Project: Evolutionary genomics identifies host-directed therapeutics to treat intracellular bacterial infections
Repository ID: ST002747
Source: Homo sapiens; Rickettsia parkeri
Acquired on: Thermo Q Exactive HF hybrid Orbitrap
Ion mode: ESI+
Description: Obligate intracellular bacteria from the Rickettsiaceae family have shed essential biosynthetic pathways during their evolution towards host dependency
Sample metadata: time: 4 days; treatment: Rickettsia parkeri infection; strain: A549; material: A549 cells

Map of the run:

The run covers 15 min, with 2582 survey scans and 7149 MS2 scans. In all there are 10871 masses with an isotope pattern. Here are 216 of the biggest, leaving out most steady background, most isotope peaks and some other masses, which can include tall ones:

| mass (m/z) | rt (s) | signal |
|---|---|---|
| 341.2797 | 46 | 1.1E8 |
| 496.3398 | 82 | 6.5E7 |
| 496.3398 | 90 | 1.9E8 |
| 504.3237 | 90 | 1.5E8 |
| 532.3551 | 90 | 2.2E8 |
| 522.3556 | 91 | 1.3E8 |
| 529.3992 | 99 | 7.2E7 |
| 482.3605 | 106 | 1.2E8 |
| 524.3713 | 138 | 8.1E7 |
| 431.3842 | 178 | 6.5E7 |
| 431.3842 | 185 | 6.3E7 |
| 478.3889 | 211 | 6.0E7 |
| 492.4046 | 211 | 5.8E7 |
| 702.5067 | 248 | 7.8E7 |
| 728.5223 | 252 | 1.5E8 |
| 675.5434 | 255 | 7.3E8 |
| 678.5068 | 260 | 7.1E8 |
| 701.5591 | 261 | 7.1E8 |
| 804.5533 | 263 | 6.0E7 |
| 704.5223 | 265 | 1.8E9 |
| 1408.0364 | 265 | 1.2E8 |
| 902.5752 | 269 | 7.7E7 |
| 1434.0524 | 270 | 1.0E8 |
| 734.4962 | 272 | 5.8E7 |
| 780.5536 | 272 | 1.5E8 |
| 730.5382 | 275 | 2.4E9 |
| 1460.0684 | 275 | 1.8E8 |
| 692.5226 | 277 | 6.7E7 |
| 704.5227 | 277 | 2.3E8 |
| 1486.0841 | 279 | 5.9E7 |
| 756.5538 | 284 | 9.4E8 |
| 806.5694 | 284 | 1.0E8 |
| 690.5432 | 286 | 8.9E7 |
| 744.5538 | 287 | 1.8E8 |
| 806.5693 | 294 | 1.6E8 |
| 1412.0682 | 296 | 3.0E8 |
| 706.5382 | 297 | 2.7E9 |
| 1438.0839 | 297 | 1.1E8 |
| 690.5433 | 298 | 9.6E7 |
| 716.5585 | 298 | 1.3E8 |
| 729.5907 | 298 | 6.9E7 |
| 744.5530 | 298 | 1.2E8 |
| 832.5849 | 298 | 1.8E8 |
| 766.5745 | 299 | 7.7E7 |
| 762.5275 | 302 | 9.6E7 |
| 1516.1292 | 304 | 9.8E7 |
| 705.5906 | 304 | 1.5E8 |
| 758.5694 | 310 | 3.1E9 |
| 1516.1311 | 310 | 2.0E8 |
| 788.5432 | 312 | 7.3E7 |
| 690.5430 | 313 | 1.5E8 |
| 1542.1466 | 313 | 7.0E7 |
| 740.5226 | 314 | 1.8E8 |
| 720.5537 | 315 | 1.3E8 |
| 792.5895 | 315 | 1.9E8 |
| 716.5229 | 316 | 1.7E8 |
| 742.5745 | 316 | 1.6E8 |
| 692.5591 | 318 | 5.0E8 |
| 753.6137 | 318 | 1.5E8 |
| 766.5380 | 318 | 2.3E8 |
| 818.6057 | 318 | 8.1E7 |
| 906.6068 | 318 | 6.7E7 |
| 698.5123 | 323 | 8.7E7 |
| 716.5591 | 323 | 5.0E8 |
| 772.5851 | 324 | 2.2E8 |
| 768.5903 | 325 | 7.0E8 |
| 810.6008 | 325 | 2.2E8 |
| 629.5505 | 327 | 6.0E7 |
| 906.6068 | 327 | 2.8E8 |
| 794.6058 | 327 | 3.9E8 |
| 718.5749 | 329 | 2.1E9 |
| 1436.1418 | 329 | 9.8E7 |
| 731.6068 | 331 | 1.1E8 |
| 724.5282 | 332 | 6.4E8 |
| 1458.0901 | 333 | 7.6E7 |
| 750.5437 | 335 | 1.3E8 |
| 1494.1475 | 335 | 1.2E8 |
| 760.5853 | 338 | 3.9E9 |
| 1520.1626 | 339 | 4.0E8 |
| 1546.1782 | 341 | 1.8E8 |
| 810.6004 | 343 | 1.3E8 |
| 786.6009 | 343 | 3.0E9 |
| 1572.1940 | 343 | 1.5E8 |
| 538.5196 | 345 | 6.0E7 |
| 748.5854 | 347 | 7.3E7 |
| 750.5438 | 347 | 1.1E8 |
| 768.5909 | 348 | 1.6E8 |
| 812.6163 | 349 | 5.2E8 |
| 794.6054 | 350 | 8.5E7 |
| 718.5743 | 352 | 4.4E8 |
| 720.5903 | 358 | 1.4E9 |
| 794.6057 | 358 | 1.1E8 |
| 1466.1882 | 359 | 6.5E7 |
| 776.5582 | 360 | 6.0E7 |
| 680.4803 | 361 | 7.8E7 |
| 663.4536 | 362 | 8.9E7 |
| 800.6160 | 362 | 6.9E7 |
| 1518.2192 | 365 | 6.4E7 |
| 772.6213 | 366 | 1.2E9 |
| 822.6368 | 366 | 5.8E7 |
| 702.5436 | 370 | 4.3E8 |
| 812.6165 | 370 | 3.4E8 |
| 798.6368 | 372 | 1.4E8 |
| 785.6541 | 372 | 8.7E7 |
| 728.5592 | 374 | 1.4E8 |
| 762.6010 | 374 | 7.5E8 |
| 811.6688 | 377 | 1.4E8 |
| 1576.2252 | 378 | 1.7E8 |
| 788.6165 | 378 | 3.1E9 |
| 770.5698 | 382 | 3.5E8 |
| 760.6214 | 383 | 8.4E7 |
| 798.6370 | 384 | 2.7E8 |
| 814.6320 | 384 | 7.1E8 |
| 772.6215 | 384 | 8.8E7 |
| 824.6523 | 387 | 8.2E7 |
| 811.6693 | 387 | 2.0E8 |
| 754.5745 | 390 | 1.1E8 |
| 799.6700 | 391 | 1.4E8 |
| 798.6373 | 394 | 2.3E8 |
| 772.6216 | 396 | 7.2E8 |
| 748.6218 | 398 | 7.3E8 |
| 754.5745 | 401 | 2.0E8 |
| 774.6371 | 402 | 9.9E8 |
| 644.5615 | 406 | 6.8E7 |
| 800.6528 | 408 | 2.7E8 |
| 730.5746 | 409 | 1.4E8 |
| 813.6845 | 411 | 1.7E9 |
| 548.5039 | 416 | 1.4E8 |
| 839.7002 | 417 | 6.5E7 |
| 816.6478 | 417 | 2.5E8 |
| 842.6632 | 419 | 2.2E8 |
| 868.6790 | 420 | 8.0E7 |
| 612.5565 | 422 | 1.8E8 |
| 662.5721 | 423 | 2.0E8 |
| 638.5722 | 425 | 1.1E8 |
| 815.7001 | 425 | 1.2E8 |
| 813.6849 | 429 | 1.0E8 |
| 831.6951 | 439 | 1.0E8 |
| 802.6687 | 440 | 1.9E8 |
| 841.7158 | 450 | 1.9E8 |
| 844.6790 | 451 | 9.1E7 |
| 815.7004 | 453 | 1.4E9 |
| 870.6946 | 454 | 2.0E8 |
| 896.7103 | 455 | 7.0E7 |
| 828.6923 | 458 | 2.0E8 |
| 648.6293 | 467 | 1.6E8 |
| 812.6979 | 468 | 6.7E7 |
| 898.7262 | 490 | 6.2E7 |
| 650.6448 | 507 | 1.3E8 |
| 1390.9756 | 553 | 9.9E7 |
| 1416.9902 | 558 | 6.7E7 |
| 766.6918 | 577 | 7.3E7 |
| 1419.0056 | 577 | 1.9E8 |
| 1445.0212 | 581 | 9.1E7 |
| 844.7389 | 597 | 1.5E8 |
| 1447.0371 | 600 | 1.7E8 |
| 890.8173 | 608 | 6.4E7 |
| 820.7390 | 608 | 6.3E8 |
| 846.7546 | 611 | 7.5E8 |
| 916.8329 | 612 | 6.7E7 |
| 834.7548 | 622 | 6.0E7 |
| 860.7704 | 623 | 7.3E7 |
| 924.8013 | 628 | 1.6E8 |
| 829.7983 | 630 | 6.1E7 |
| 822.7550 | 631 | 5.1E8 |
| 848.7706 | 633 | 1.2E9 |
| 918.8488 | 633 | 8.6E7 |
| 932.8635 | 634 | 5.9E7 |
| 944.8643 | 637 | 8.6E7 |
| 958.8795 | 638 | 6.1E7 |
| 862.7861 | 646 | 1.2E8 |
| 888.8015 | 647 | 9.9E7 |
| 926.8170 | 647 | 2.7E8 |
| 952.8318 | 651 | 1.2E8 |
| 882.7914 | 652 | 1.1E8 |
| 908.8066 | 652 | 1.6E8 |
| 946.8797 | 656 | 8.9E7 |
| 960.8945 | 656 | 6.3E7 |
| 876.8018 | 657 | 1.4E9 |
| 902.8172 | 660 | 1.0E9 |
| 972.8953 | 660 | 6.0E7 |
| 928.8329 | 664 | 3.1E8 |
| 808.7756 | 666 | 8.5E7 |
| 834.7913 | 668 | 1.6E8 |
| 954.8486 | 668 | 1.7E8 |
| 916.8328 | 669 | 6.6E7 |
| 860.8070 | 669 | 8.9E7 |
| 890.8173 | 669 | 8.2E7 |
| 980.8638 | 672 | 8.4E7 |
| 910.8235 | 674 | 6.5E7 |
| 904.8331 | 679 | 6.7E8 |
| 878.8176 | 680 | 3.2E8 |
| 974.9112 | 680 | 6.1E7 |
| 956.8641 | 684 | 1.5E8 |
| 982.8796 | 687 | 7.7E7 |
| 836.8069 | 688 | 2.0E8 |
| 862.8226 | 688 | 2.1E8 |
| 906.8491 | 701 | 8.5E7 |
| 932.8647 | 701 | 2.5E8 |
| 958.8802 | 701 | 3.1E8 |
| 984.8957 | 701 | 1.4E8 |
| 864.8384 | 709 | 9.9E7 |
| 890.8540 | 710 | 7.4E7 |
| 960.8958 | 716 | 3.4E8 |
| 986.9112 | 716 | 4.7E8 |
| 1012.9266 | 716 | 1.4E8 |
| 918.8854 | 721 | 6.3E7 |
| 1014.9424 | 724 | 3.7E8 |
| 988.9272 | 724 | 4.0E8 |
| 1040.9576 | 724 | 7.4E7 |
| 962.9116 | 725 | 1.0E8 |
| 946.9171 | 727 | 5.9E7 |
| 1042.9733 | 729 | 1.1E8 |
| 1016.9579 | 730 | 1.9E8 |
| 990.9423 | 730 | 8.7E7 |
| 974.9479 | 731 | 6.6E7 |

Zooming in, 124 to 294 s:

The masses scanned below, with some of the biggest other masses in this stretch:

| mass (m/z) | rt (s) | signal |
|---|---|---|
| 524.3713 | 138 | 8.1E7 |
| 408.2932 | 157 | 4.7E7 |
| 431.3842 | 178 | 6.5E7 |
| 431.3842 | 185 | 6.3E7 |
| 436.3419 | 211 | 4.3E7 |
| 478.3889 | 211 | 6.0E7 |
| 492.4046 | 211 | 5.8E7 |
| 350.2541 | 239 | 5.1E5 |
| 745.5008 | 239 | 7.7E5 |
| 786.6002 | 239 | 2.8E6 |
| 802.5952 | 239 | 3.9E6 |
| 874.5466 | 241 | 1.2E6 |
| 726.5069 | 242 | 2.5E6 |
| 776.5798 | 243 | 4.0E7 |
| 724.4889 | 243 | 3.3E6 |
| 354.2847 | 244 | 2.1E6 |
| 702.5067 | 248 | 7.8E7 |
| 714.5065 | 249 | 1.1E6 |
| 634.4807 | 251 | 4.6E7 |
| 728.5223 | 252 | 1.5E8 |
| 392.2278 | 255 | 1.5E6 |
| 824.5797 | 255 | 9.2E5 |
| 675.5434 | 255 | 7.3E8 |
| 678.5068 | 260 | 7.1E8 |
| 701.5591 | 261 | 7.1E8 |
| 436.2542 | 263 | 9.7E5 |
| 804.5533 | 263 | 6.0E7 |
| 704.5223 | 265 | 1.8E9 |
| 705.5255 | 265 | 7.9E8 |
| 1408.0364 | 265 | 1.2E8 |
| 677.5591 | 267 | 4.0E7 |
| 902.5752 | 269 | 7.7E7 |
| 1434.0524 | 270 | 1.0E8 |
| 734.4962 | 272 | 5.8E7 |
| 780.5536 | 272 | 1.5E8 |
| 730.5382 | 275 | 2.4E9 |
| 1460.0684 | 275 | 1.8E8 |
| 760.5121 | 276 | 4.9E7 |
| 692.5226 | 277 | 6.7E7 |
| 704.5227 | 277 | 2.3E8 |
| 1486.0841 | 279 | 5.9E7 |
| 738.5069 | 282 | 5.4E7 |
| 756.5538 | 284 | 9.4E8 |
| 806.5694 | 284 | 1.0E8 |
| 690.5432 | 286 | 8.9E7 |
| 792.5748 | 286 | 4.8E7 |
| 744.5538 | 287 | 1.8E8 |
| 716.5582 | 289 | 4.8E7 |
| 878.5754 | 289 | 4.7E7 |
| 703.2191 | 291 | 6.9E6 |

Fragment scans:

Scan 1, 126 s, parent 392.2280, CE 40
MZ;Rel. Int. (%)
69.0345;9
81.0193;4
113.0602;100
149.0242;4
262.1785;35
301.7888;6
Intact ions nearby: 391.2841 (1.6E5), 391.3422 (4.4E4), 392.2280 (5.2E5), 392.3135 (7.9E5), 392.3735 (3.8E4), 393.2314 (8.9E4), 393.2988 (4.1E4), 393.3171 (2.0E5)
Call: Tentatively C=C(C)C(=O)OCCOCCOCCOCCOCCOC(=O)C(=C)C (C18H30O8, [M+NH4]+). (p = 0.57) The spectrum may be mixed.
Annotated peaks:
- m/z 69.0345 C4H5O+
- m/z 113.0602 C6H9O2+
- m/z 149.0242 C8H5O3+
Candidates for C18H30O8 [M+NH4]+, with the chance of each:
- C=C(C)C(=O)OCCOCCOCCOCCOCCOC(=O)C(=C)C (57%)
- none of these (43%)

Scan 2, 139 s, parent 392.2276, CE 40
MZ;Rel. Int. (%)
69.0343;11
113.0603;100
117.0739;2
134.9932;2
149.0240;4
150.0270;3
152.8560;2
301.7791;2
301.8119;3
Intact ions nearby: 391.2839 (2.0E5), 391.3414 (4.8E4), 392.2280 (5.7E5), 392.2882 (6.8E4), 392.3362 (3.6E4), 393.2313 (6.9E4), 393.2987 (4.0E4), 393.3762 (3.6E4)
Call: [M+NH4]+ of C18H30O8; a weak lead is C=C(C)C(=O)OCCOCCOCCOCCOCCOC(=O)C(=C)C or something close to it. (p = 0.52).
Annotated peaks:
- m/z 69.0343 C4H5O+
- m/z 113.0603 C6H9O2+
- m/z 149.0240 C8H5O3+
Candidates for C18H30O8 [M+NH4]+, with the chance of each:
- C=C(C)C(=O)OCCOCCOCCOCCOCCOC(=O)C(=C)C (37%)
- none of these (63%)

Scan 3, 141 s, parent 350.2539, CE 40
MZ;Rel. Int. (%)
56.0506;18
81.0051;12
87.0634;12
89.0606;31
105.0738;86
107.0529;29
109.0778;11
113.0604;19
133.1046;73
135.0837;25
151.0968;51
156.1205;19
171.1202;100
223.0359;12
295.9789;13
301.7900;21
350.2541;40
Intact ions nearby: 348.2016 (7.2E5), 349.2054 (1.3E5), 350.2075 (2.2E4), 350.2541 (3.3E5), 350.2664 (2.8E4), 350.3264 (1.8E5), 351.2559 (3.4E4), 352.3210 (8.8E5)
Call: Fragments with one fitting formula: 113.0604 C6H9O2+, 89.0606 C4H9O2+. No confident formula. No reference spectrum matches.

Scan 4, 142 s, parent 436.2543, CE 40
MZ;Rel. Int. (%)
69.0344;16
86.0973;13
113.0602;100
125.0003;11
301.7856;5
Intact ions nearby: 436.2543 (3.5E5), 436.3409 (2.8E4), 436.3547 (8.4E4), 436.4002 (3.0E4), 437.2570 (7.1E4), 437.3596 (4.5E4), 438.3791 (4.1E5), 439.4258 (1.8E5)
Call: Tentatively C=C(C)C(=O)OCCOCCOCCOCCOCCOCCOC(=O)C(=C)C (C20H34O9, [M+NH4]+). (p = 0.56). Class: Carboxylic acids and derivatives. This scan alone may not settle the call.
Annotated peaks:
- m/z 69.0344 C4H5O+
- m/z 113.0602 C6H9O2+
Candidates for C20H34O9 [M+NH4]+, with the chance of each:
- C=C(C)C(=O)OCCOCCOCCOCCOCCOCCOC(=O)C(=C)C (56%)
- none of these (44%)

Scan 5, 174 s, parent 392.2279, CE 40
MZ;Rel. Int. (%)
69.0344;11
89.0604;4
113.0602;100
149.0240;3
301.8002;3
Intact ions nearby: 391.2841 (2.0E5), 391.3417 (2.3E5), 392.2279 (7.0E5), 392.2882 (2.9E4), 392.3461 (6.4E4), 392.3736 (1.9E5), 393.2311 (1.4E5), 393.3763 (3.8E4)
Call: Composition C18H34NO8+; not identified further. (p = 1.00).
Annotated peaks:
- m/z 69.0344 C4H5O+
- m/z 89.0604 C4H9O2+
- m/z 113.0602 C6H9O2+

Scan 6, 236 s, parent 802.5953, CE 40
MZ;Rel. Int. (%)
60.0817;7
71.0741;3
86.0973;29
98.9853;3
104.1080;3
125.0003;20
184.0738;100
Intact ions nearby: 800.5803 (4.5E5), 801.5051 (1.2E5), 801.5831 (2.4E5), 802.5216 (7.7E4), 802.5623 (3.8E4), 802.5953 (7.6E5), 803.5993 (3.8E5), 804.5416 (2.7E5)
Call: Lipid PC 36:2;O (C44H84NO9P, [M+H]+); chains and positions are not fixed. (p = 0.93).
Annotated peaks:
- m/z 60.0817 C3H10N+
- m/z 86.0973 C5H12N+
- m/z 125.0003 C2H6O4P+
- m/z 184.0738 C5H15NO4P+

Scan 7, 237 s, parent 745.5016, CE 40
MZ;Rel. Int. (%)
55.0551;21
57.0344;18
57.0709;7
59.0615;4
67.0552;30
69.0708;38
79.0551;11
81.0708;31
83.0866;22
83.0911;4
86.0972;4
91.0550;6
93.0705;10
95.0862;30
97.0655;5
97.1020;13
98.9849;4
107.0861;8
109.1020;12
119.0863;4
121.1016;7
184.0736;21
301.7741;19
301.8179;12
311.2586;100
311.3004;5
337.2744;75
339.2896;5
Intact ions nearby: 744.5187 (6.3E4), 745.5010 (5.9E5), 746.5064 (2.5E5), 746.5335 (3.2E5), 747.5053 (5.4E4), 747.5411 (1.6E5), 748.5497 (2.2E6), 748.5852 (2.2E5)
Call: Composition C40H74O10P+; not identified further. (p = 0.90). Class: Glycerophospholipids.
Annotated peaks:
- m/z 55.0551 C4H7+
- m/z 57.0344 C3H5O+
- m/z 57.0709 C4H9+
- m/z 67.0552 C5H7+
- m/z 69.0708 C5H9+
- m/z 79.0551 C6H7+
- m/z 81.0708 C6H9+
- m/z 83.0866 C6H11+
- m/z 91.0550 C7H7+
- m/z 93.0705 C7H9+
- m/z 95.0862 C7H11+
- m/z 97.0655 C6H9O+
- m/z 97.1020 C7H13+
- m/z 98.9849 H4O4P+
- m/z 107.0861 C8H11+
- m/z 109.1020 C8H13+
- m/z 119.0863 C9H11+
- m/z 121.1016 C9H13+

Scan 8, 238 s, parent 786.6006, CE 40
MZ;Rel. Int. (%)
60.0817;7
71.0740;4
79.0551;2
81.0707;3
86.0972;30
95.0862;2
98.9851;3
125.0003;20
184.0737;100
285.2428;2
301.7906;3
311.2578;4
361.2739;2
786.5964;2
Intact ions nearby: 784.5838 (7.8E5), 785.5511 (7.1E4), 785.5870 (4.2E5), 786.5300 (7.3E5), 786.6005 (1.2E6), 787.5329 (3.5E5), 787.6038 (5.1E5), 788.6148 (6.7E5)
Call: PC 36:2, C44H84NO8P, [M+H]+; phosphatidylcholine by its class-specific fragments.
Annotated peaks:
- m/z 60.0817 C3H10N+
- m/z 86.0972 C5H12N+
- m/z 125.0003 C2H6O4P+
- m/z 184.0737 C5H15NO4P+
- m/z 786.5964 C44H85NO8P+ (precursor)

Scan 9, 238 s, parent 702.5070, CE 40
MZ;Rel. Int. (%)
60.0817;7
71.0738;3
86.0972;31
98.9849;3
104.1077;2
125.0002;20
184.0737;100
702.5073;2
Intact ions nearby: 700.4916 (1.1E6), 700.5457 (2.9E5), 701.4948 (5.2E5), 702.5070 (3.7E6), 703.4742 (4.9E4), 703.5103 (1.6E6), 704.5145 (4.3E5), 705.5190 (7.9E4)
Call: Lipid: PC 30:2 (C38H72NO8P, [M+H]+).
Annotated peaks:
- m/z 60.0817 C3H10N+
- m/z 86.0972 C5H12N+
- m/z 125.0002 C2H6O4P+
- m/z 184.0737 C5H15NO4P+
- m/z 702.5073 C38H73NO8P+ (precursor)

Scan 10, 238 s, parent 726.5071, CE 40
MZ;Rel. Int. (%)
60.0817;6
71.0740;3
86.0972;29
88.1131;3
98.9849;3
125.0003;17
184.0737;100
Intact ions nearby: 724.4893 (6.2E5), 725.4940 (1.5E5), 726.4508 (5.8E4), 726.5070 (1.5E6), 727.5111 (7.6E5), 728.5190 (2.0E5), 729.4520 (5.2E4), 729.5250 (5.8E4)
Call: [M+H]+ of PC 32:4, C40H72NO8P (rule-based lipid annotation).
Annotated peaks:
- m/z 60.0817 C3H10N+
- m/z 86.0972 C5H12N+
- m/z 125.0003 C2H6O4P+
- m/z 184.0737 C5H15NO4P+

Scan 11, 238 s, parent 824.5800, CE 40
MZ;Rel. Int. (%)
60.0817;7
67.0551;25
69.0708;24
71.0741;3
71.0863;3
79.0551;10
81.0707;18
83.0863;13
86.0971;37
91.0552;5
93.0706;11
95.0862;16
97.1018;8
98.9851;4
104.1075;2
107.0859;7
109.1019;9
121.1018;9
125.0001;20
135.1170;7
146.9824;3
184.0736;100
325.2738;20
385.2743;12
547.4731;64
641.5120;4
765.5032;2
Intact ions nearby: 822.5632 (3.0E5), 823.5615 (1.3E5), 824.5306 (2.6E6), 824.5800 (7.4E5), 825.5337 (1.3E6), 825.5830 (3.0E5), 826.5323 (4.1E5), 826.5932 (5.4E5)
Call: Ion formula probably C46H83NO9P+. (p = 0.61) The spectrum may be mixed.
Annotated peaks:
- m/z 60.0817 C3H10N+
- m/z 67.0551 C5H7+
- m/z 69.0708 C5H9+
- m/z 79.0551 C6H7+
- m/z 81.0707 C6H9+
- m/z 83.0863 C6H11+
- m/z 86.0971 C5H12N+
- m/z 91.0552 C7H7+
- m/z 93.0706 C7H9+
- m/z 95.0862 C7H11+
- m/z 97.1018 C7H13+
- m/z 107.0859 C8H11+
- m/z 109.1019 C8H13+
- m/z 121.1018 C9H13+
- m/z 125.0001 C2H6O4P+
- m/z 135.1170 C10H15+
- m/z 184.0736 C5H15NO4P+
- m/z 385.2743 C18H42O6P+

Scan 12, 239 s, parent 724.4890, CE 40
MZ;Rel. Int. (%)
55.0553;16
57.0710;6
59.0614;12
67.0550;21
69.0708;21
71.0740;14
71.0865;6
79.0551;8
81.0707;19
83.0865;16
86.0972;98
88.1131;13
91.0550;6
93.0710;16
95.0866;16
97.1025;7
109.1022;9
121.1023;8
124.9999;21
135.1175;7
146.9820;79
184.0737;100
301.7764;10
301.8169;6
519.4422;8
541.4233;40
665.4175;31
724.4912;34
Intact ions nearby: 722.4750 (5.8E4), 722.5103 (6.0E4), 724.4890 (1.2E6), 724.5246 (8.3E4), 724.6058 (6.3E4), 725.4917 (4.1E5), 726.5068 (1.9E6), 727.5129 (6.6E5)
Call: Composition C38H72NNaO8P+; not identified further. (p = 0.97).
Annotated peaks:
- m/z 55.0553 C4H7+
- m/z 57.0710 C4H9+
- m/z 67.0550 C5H7+
- m/z 69.0708 C5H9+
- m/z 71.0865 C5H11+
- m/z 79.0551 C6H7+
- m/z 81.0707 C6H9+
- m/z 83.0865 C6H11+
- m/z 86.0972 C5H12N+
- m/z 88.1131 C5H14N+
- m/z 91.0550 C7H7+
- m/z 93.0710 C7H9+
- m/z 95.0866 C7H11+
- m/z 97.1025 C7H13+
- m/z 109.1022 C8H13+
- m/z 121.1023 C9H13+
- m/z 135.1175 C10H15+
- m/z 146.9820 C2H5NaO4P+
- m/z 519.4422 C31H60NaO4+
- m/z 665.4175 C35H63NaO8P+
- m/z 724.4912 C38H72NNaO8P+ (precursor)

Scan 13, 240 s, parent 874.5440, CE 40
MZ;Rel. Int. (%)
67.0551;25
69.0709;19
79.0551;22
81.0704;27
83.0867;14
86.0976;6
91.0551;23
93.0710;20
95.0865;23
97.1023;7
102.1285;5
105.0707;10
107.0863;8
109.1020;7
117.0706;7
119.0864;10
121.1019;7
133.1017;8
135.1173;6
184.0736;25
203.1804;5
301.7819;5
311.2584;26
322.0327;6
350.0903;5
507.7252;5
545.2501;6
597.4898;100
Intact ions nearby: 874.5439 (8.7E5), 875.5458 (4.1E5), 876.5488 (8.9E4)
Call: Composition C45H81NO13P+; not identified further. (p = 0.96).
Annotated peaks:
- m/z 67.0551 C5H7+
- m/z 69.0709 C5H9+
- m/z 79.0551 C6H7+
- m/z 81.0704 C6H9+
- m/z 83.0867 C6H11+
- m/z 91.0551 C7H7+
- m/z 93.0710 C7H9+
- m/z 95.0865 C7H11+
- m/z 97.1023 C7H13+
- m/z 105.0707 C8H9+
- m/z 107.0863 C8H11+
- m/z 109.1020 C8H13+
- m/z 117.0706 C9H9+
- m/z 119.0864 C9H11+
- m/z 121.1019 C9H13+
- m/z 133.1017 C10H13+
- m/z 135.1173 C10H15+
- m/z 184.0736 C5H15NO4P+
- m/z 203.1804 C15H23+
- m/z 350.0903 C16H16NO8+

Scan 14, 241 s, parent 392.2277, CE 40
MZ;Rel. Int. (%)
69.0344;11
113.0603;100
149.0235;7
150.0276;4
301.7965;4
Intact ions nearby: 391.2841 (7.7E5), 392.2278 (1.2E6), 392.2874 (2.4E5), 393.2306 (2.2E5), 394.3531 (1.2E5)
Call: Likely formula C18H30O8 ([M+NH4]+, ion C18H34NO8+). (p = 0.98).
Annotated peaks:
- m/z 69.0344 C4H5O+
- m/z 113.0603 C6H9O2+
- m/z 149.0235 C8H5O3+
Candidates for C18H30O8 [M+NH4]+, with the chance of each:
- C=C(C)C(=O)OCCOCCOCCOCCOCCOC(=O)C(=C)C (53%)
- none of these (47%)

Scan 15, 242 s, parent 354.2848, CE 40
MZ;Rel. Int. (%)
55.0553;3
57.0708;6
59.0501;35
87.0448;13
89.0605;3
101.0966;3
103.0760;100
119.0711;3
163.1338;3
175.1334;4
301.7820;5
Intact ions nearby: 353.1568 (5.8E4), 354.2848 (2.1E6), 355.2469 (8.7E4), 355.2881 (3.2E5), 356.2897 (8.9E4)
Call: Likely formula C17H36O6 ([M+NH4]+, ion C17H40NO6+). (p = 0.95). Class: Organooxygen compounds.
Annotated peaks:
- m/z 57.0708 C4H9+
- m/z 59.0501 C3H7O+
- m/z 87.0448 C4H7O2+
- m/z 103.0760 C5H11O2+
Candidates for C17H36O6 [M+NH4]+, with the chance of each:
- CCCCOCCOCCOCOCCOCCOCCCC (38%)
- none of these (62%)

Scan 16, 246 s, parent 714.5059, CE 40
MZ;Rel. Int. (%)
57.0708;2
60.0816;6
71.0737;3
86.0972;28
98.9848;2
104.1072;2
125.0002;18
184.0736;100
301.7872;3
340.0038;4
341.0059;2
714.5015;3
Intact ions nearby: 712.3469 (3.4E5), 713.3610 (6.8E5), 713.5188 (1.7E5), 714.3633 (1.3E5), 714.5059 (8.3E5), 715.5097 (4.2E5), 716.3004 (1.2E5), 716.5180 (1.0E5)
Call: Ion formula probably C39H73NO8P+. (p = 0.82).
Annotated peaks:
- m/z 60.0816 C3H10N+
- m/z 86.0972 C5H12N+
- m/z 125.0002 C2H6O4P+
- m/z 184.0736 C5H15NO4P+

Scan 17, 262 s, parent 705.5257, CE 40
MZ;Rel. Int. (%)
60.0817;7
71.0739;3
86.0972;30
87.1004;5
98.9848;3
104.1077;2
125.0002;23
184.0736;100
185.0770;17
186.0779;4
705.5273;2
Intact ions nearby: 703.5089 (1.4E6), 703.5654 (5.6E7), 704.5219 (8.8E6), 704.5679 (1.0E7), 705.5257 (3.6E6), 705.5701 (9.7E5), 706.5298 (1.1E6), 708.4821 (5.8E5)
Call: Lipid PC 30:1 (C38H74NO8P, [M+H]+); chains and positions are not fixed. The selected precursor is its M+1 isotope peak. (p = 0.91)

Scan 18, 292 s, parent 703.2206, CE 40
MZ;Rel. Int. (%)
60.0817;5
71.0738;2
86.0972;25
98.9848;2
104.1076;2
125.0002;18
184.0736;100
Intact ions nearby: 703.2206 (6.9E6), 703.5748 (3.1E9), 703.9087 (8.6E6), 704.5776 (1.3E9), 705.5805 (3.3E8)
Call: Fragments with one fitting formula: 86.0972 C5H12N+, 60.0817 C3H10N+. No confident formula. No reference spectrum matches. The spectrum may be mixed.

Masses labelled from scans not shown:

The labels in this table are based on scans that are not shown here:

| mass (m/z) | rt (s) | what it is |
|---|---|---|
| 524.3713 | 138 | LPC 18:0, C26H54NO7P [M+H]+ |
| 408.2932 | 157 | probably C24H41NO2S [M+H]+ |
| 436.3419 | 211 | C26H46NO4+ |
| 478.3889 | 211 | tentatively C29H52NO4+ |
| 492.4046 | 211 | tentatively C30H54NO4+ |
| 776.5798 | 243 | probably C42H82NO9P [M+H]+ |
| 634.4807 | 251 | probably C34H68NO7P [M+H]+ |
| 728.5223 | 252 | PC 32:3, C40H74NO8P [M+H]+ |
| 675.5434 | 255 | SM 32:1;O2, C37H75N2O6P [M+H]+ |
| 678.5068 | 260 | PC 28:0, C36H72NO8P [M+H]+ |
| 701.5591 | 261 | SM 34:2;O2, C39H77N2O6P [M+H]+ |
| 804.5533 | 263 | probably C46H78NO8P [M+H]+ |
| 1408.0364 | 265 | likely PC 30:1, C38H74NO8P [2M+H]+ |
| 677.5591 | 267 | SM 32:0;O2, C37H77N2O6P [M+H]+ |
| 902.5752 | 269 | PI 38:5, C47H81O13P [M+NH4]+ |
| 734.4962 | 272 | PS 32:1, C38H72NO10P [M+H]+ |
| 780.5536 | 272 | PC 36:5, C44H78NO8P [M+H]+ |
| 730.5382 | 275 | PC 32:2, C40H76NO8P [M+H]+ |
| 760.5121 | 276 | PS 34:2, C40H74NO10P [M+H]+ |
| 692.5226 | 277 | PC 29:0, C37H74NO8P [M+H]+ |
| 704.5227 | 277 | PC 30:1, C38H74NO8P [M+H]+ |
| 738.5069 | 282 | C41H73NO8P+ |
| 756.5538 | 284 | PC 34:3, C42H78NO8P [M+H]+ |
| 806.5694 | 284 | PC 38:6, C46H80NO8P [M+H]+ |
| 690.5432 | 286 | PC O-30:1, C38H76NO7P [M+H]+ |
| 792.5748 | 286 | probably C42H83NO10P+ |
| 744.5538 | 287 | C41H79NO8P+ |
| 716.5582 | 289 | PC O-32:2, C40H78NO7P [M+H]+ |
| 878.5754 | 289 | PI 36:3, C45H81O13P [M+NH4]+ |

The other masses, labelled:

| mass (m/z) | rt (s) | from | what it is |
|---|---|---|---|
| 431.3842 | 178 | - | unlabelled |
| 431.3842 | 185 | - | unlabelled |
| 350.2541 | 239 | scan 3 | unlabelled |
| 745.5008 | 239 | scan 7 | C40H74O10P+ |
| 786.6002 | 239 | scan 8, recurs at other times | PC 36:2, C44H84NO8P [M+H]+ (perhaps background, or a peak's tail) |
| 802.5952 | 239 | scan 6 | PC 36:2;O, C44H84NO9P [M+H]+ |
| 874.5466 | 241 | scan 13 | C45H81NO13P+ |
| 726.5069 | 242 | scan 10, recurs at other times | PC 32:4, C40H72NO8P [M+H]+ (perhaps background, or a peak's tail) |
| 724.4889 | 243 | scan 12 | C38H72NNaO8P+ |
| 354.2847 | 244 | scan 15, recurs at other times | probably C17H36O6 [M+NH4]+ (perhaps background, or a peak's tail) |
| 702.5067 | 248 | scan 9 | PC 30:2, C38H72NO8P [M+H]+ |
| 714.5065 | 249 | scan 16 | tentatively C39H73NO8P+ |
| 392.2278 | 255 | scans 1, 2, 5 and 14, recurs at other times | tentatively C=C(C)C(=O)OCCOCCOCCOCCOCCOC(=O)C(=C)C, C18H30O8 [M+NH4]+ (the spectrum may be mixed), usually a lab contaminant (perhaps background, or a peak's tail) |
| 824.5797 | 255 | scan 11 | tentatively C46H83NO9P+ (the spectrum may be mixed) |
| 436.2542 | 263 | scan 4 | tentatively C=C(C)C(=O)OCCOCCOCCOCCOCCOCCOC(=O)C(=C)C, C20H34O9 [M+NH4]+, usually a lab contaminant |
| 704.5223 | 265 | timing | probably [M+H]+ of the molecule that gives 1408.0364 (likely PC 30:1) |
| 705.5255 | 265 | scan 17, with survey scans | probably an isotope peak of 704.5223 |
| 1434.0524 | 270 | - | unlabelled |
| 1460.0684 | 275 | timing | probably [2M+H]+ of the molecule that gives 730.5382 (PC 32:2) |
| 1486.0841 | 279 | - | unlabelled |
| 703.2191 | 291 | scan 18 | unlabelled |

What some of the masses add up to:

- At 265 s, 2 masses probably come from one molecule, likely PC 30:1 (C38H74NO8P): 1408.0364 [2M+H]+ and 704.5223 [M+H]+.
- At 275 s, 2 masses probably come from one molecule, PC 32:2 (C40H76NO8P): 730.5382 [M+H]+ and 1460.0684 [2M+H]+.